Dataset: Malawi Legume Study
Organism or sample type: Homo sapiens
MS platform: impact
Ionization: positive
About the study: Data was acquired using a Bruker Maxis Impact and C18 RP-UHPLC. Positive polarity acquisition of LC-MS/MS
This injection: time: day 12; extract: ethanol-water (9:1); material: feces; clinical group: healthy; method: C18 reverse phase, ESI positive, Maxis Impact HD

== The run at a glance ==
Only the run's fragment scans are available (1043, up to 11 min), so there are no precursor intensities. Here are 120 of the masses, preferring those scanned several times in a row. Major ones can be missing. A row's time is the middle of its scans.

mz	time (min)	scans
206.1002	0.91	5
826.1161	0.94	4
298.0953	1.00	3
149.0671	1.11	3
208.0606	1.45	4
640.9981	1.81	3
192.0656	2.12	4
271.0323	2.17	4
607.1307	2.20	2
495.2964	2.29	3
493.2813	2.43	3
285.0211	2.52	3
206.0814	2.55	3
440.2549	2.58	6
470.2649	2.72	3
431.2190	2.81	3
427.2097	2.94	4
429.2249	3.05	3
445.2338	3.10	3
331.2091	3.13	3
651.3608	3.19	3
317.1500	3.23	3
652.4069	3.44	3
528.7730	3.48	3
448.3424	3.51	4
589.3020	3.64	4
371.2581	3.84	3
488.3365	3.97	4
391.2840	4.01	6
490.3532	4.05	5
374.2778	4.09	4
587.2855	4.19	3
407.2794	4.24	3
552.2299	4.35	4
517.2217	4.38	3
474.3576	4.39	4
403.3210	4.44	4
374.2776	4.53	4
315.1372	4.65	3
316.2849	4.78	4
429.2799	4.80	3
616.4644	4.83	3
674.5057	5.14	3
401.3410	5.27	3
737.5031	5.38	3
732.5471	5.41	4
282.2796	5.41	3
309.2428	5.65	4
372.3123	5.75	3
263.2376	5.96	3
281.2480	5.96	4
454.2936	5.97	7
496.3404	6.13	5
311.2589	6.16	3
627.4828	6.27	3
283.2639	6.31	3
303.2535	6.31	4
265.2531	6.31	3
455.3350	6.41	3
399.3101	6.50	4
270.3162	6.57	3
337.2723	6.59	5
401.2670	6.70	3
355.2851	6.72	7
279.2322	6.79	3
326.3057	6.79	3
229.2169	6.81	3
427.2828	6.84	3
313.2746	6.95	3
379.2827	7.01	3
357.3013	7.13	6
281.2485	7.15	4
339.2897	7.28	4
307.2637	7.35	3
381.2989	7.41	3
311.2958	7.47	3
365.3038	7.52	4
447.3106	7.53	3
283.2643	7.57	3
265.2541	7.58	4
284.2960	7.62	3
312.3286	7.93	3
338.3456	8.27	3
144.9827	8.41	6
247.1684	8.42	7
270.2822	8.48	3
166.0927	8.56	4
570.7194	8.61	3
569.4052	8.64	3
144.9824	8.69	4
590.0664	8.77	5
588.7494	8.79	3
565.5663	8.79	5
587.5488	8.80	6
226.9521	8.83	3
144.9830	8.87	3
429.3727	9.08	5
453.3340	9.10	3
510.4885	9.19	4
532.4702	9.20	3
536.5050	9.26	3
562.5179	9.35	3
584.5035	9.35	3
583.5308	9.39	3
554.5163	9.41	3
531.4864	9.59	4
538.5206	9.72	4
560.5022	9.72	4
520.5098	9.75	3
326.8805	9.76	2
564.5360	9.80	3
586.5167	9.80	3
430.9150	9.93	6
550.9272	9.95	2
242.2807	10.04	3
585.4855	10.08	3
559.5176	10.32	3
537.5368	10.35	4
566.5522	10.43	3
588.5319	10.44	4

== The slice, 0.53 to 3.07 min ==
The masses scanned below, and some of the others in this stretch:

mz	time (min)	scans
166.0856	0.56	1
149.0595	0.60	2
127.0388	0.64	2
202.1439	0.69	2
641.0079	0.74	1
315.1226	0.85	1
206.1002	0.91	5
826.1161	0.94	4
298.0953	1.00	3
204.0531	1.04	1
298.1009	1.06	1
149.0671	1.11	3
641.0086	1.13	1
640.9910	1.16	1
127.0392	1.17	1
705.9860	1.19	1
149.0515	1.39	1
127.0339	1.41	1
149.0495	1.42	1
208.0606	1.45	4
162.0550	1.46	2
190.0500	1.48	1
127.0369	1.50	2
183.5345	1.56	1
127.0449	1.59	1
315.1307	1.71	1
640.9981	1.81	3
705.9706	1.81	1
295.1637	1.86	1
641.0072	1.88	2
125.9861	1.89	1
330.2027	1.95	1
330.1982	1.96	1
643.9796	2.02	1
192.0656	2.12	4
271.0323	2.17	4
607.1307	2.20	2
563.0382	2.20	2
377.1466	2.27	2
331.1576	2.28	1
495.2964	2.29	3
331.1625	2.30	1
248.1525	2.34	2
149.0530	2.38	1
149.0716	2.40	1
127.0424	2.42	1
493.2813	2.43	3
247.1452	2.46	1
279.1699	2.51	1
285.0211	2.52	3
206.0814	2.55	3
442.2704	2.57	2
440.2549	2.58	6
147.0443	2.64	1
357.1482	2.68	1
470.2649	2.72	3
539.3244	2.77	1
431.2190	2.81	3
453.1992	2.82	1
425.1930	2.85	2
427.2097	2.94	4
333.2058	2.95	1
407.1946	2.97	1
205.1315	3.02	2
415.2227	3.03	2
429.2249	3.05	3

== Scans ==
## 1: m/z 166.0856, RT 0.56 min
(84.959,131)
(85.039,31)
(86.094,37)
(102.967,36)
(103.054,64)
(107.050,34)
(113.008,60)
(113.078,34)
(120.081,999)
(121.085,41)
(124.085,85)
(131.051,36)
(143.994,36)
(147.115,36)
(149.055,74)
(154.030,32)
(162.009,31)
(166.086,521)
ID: Tentatively Phenylalanine, NC(Cc1ccccc1)C(=O)O (C9H11NO2, [M+H]+). A better scan would help confirm this.
Peaks:
166.086 precursor
120.081 C8H10N+ (loss of CH2O2)
103.054 C8H7+ (loss of CH5NO2)
Structure candidates for C9H11NO2 [M+H]+, most likely first:
Phenylalanine, NC(Cc1ccccc1)C(=O)O (64%)
other (36%)

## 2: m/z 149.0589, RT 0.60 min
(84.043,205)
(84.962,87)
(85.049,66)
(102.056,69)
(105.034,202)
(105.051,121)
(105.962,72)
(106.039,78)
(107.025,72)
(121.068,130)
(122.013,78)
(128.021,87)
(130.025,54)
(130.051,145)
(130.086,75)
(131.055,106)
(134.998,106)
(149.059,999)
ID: Ion formula probably C9H9O2+. A better scan would help confirm this.

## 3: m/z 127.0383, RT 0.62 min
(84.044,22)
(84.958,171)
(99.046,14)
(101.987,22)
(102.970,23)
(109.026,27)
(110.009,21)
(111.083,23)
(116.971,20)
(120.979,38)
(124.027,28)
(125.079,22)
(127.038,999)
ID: Ion formula probably C6H7O3+. A better scan would help confirm this.

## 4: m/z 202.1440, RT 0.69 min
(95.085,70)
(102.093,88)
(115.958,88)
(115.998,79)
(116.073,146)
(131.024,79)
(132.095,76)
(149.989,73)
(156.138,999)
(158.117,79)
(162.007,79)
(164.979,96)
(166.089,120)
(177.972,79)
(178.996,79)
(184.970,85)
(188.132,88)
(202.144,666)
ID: The ion is C10H20NO3+. Likely class: Carboxylic acids and derivatives.
Peaks:
202.144 precursor
158.117 C8H16NO2+ (loss of C2H4O)
156.138 C9H18NO+ (loss of CH2O2)
95.085 C7H11+

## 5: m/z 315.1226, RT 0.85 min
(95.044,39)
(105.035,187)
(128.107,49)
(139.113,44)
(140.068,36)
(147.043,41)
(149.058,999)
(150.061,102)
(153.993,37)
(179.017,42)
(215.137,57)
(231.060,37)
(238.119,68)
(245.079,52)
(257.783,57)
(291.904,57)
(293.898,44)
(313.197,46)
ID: The ion is C18H19O5+. A better scan would help confirm this.

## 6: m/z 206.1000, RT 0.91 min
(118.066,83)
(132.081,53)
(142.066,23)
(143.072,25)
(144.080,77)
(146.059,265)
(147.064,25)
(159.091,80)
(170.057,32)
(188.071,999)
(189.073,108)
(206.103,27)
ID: By mass alone: 144.080 C10H10N+, 132.081 C9H10N+. Formula: undetermined. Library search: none.

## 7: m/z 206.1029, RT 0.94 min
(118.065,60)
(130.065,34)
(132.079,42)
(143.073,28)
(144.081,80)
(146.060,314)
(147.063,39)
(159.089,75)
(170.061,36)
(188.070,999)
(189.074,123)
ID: Formula: undetermined. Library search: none.

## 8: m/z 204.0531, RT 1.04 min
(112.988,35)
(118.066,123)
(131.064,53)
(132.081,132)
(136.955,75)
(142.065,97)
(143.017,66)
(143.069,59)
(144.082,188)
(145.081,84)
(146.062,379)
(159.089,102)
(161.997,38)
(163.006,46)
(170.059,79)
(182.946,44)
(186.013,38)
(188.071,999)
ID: Likely calcium adduct ion: CaC6H14NO4+.

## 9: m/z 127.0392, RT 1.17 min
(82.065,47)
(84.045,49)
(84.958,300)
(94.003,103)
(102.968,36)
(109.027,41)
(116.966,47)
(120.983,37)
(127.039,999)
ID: The ion is C6H7O3+. A better scan would help confirm this.

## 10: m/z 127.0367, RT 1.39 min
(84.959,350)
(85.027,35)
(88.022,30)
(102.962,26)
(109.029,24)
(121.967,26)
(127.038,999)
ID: Likely inorganic or metal-containing ion. A better scan would help confirm this.

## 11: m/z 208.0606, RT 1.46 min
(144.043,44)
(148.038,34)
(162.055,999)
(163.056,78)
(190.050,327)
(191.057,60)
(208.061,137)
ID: C10H10NO4+; most likely C10H9NO4 as [M+H]+. No structure assigned.
Peaks:
208.061 precursor
190.050 C10H8NO3+ (loss of H2O)
162.055 C9H8NO2+ (loss of CH2O2)
Structure candidates for C10H9NO4 [M+H]+, most likely first:
2-(6-hydroxy-2-oxo-1,3-dihydroindol-3-yl)acetic acid, O=C(O)CC1C(=O)Nc2cc(O)ccc21 (8%)
2-(7-hydroxy-2-oxo-1,3-dihydroindol-3-yl)acetic acid, O=C(O)CC1C(=O)Nc2c(O)cccc21 (7%)
2-(5-hydroxy-2-oxo-1,3-dihydroindol-3-yl)acetic acid, O=C(O)CC1C(=O)Nc2ccc(O)cc21 (in silico) (5%)
other (80%)

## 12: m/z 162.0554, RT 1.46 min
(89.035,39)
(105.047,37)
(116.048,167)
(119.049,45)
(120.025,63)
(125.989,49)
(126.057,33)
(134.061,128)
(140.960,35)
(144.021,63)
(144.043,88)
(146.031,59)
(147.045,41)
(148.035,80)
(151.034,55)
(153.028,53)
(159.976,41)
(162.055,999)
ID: The ion is C9H8NO2+. May be an in-source fragment.

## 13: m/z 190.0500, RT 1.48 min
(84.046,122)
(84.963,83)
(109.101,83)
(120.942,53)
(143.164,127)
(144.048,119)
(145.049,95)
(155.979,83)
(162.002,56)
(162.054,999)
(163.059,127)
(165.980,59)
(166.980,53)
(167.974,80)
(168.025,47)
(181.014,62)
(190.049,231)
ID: Appears at about the same time as scan 11, and together they fit one molecule, C10H9NO4, as [M+H]+ there and [M+H-H2O]+ here. The ion is then C10H8NO3+.
Peaks:
190.049 precursor
162.054 C9H8NO2+ (loss of CO)
Structure candidates for C10H7NO3 [M+H]+, most likely first:
Kynurenic acid, O=C(O)c1cc(=O)c2ccccc2[nH]1 (23%)
8-hydroxy-2-quinolinecarboxylic acid, O=C(O)c1ccc2cccc(O)c2n1 (6%)
8-hydroxy-2-methylquinoline-5,6-dione, Cc1ccc2c(n1)C(O)=CC(=O)C2=O (3%)
other (68%)

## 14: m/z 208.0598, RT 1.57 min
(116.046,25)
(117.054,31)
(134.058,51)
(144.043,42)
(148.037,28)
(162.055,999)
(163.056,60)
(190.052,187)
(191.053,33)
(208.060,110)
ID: C10H10NO4+; most likely C10H9NO4 as [M+H]+. No structure assigned.
Peaks:
208.060 precursor
162.055 C9H8NO2+ (loss of CH2O2)
Structure candidates for C10H9NO4 [M+H]+, most likely first:
2-(6-hydroxy-2-oxo-1,3-dihydroindol-3-yl)acetic acid, O=C(O)CC1C(=O)Nc2cc(O)ccc21 (8%)
2-(7-hydroxy-2-oxo-1,3-dihydroindol-3-yl)acetic acid, O=C(O)CC1C(=O)Nc2c(O)cccc21 (7%)
2-(5-hydroxy-2-oxo-1,3-dihydroindol-3-yl)acetic acid, O=C(O)CC1C(=O)Nc2ccc(O)cc21 (in silico) (5%)
other (80%)

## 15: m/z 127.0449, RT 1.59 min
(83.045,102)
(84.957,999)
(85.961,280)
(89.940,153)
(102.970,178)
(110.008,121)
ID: Likely inorganic or metal-containing ion.

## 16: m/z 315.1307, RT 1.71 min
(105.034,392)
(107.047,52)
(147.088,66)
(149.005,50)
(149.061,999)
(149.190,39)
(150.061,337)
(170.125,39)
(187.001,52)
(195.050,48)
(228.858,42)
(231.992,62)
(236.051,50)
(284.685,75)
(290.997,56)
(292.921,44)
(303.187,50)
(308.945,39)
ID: The ion is C15H20N2NaO4+. Another ion of the same compound would help confirm this.

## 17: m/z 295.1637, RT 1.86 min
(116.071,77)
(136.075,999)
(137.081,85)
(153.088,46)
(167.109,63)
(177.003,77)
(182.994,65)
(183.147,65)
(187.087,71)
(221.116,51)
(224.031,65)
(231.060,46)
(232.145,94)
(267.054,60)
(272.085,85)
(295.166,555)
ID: C15H23N2O4+; most likely C15H22N2O4 as [M+H]+. No structure assigned. A better scan would help confirm this.
Peaks:
295.166 precursor
221.116 C13H17O3+ (loss of C2H6N2O)
153.088 C4H13N2O4+
137.081 C5H13O4+
136.075 C8H10NO+
116.071 C5H10NO2+

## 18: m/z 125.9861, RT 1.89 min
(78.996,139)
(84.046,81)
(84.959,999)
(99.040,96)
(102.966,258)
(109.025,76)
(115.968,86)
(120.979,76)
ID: Likely calcium adduct ion: CaC3H4NO2+.

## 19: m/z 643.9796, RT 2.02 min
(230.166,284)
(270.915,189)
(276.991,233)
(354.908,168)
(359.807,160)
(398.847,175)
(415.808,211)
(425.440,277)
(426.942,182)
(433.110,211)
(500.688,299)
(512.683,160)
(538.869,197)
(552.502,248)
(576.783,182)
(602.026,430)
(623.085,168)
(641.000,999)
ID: Likely inorganic or metal-containing ion.

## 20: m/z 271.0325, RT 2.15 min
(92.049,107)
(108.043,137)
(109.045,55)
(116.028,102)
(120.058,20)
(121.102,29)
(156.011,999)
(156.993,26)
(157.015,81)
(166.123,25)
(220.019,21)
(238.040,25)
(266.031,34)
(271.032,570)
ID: Level 2: sulfamethizole | C9H10N4O2S2 | [M+H]+ | Cc1nnc(NS(=O)(=O)c2ccc(N)cc2)s1.
Peaks:
271.032 precursor
156.011 C6H6NO2S+
116.028 C3H6N3S+
108.043 C4H4N4+•
92.049 C6H6N+

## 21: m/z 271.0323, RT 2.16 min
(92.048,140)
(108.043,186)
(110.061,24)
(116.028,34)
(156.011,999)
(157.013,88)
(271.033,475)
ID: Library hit: sulfamethizole; C9H10N4O2S2; [M+H]+; Cc1nnc(NS(=O)(=O)c2ccc(N)cc2)s1.
Peaks:
271.033 precursor
156.011 C6H6NO2S+
116.028 C3H6N3S+
108.043 C4H4N4+•

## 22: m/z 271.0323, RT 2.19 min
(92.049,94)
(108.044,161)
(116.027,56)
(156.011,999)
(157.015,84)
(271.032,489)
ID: Putatively sulfamethizole (C9H10N4O2S2, [M+H]+): Cc1nnc(NS(=O)(=O)c2ccc(N)cc2)s1.
Peaks:
271.032 precursor
156.011 C6H6NO2S+
116.027 C3H6N3S+
108.044 C6H6NO+
92.049 C6H6N+

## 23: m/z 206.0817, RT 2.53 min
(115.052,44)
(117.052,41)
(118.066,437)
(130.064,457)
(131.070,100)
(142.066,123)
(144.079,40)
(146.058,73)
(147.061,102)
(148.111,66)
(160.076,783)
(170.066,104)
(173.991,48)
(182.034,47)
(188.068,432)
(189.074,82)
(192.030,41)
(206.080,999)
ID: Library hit: Indolelactic acid; C11H11NO3; [M+H]+; O=C(O)C(O)Cc1c[nH]c2ccccc12.
Peaks:
206.080 precursor
160.076 C10H10NO+ (loss of CH2O2)
130.064 C9H8N+ indolylmethyl (quinolinium)

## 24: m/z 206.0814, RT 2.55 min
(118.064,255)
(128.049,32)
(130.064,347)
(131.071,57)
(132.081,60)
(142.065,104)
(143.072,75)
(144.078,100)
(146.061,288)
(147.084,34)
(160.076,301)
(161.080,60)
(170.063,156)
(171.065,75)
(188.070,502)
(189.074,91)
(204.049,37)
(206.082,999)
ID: Level 2: Indolelactic acid | C11H11NO3 | [M+H]+ | O=C(O)C(O)Cc1c[nH]c2ccccc12.
Peaks:
206.082 precursor
188.070 C11H10NO2+ (loss of H2O)
160.076 C10H10NO+ (loss of CH2O2)
146.061 C9H8NO+ (loss of C2H4O2)
142.065 C10H8N+ (loss of CH2O2 + H2O)
132.081 C9H10N+ (loss of C2H2O3)
118.064 C8H8N+ (loss of C3H4O3)

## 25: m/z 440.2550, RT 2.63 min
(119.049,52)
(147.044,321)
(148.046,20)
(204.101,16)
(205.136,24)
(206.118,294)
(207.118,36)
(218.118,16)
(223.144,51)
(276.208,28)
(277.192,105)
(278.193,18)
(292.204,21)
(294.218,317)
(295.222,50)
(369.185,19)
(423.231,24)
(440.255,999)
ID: Level 3: related to the [M+H]+ ion of Dicoumaroyl Spermidine, O=C(C=Cc1ccc(O)cc1)NCCCCNCCCNC(=O)C=Cc1ccc(O)cc1, with +H2 (+2.0157 Da). Formula C25H33N3O4, [M+H]+. Most simply two more hydrogens (a reduced form), position undetermined. The link is tentative.
Peaks:
440.255 precursor
294.218 C16H28N3O2+
277.192 C16H25N2O2+
276.208 C16H26N3O+
223.144 C12H19N2O2+
206.118 C12H16NO2+
204.101 C12H14NO2+
147.044 C9H7O2+
119.049 C8H7O+

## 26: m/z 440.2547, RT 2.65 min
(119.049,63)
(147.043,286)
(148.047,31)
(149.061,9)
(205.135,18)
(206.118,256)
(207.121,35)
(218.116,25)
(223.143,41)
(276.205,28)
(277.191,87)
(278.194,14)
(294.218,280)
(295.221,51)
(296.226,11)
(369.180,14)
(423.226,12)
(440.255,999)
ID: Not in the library, but it fragments like Dicoumaroyl Spermidine (O=C(C=Cc1ccc(O)cc1)NCCCCNCCCNC(=O)C=Cc1ccc(O)cc1) offset by +2.0157 = +H2. Formula C25H33N3O4, [M+H]+. Likely change: two more hydrogens (a reduced form). Treat the relationship as a lead only.
Peaks:
440.255 precursor
423.226 C25H31N2O4+ (loss of NH3)
294.218 C16H28N3O2+
277.191 C16H25N2O2+
206.118 C12H16NO2+
147.043 C9H7O2+
119.049 C8H7O+

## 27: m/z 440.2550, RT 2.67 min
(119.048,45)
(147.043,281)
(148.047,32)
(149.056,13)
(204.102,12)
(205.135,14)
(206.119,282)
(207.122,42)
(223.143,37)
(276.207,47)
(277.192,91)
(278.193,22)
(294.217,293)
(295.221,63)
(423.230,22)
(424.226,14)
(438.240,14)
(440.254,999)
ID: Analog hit: Dicoumaroyl Spermidine | O=C(C=Cc1ccc(O)cc1)NCCCCNCCCNC(=O)C=Cc1ccc(O)cc1 | [M+H]+ | delta +2.0157 | +H2. Ion C25H34N3O4+, neutral C25H33N3O4. Probably two more hydrogens (a reduced form); the site is not known. The scaffold is a hypothesis.
Peaks:
440.254 precursor
294.217 C16H28N3O2+
277.192 C16H25N2O2+
276.207 C16H26N3O+
223.143 C12H19N2O2+
206.119 C12H16NO2+
204.102 C12H14NO2+
149.056 C4H9N2O4+
147.043 C9H7O2+
119.048 C6H5N3+•

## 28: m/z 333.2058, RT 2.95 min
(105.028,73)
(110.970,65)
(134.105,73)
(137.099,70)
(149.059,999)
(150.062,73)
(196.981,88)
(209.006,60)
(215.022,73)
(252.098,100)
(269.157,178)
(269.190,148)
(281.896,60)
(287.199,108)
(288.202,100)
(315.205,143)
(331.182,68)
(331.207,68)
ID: The ion is C20H29O4+.
Peaks:
287.199 C19H27O2+ (loss of CH2O2)
269.190 C19H25O+ (loss of CH2O2 + H2O)
149.059 C9H9O2+

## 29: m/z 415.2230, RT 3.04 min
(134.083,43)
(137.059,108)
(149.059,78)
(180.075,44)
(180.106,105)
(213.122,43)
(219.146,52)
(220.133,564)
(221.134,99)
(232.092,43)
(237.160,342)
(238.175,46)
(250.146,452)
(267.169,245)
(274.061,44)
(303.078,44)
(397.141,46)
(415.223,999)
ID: C23H31N2O5+; most likely C23H30N2O5 as [M+H]+. No structure assigned. Likely class: Phenols.
Peaks:
415.223 precursor
267.169 C14H23N2O3+
250.146 C17H18N2+•
237.160 C13H21N2O2+
220.133 C13H18NO2+
213.122 C10H17N2O3+
149.059 C9H9O2+
137.059 C8H9O2+
Structure candidates for C23H30N2O5 [M+H]+, most likely first:
COc1cc(CCC(=O)NCCCCNC(=O)CCc2ccc(O)cc2)ccc1O (in silico) (20%)
other (80%)

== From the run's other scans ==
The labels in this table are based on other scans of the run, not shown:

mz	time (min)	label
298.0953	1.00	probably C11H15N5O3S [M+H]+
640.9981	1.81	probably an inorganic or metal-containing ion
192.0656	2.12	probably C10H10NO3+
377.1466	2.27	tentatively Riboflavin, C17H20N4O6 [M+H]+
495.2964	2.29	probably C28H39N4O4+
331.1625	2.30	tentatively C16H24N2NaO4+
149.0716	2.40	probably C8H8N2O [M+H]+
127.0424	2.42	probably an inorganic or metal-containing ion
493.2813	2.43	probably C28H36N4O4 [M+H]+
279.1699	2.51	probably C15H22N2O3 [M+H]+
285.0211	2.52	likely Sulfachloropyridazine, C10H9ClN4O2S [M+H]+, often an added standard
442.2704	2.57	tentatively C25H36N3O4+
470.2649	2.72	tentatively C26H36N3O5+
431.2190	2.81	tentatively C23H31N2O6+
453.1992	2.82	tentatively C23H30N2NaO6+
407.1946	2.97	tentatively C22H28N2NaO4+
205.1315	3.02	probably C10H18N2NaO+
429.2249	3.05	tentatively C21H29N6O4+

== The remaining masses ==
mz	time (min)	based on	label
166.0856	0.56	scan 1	tentatively Phenylalanine, C9H11NO2 [M+H]+
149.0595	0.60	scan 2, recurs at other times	tentatively C9H9O2+ (perhaps background, or a peak's tail)
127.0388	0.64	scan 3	tentatively C6H7O3+
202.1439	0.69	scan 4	C10H20NO3+
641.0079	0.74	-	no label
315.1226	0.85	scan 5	probably C18H19O5+
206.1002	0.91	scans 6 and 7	no label
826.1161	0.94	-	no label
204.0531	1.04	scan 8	probably a calcium adduct ion
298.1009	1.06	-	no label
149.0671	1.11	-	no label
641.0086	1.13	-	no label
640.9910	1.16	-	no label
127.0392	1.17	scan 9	probably C6H7O3+
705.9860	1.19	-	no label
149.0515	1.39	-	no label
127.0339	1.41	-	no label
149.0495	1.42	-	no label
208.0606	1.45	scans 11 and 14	probably C10H9NO4 [M+H]+
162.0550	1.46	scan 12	probably C9H8NO2+
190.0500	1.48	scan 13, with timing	probably [M+H-H2O]+ of the molecule that gives 208.0606 (C10H9NO4)
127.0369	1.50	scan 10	probably an inorganic or metal-containing ion
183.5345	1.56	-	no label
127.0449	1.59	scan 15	probably an inorganic or metal-containing ion
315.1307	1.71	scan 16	probably C15H20N2NaO4+
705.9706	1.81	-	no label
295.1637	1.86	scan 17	probably C15H22N2O4 [M+H]+
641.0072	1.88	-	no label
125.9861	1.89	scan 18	probably a calcium adduct ion
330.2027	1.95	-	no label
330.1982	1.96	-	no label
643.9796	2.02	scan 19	probably an inorganic or metal-containing ion
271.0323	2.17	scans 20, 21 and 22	putatively sulfamethizole, C9H10N4O2S2 [M+H]+, often an added standard
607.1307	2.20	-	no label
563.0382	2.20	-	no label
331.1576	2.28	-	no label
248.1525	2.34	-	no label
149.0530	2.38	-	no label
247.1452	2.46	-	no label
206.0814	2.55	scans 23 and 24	putatively Indolelactic acid, C11H11NO3 [M+H]+
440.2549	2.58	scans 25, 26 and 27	probably C25H33N3O4 [M+H]+
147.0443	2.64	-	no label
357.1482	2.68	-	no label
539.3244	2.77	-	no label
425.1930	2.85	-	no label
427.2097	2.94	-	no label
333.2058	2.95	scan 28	C20H29O4+
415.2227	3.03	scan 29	probably C23H30N2O5 [M+H]+

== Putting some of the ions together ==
- At 1.45 min, 2 masses probably come from one molecule, C10H9NO4: 208.0606 [M+H]+ and 190.0500 [M+H-H2O]+.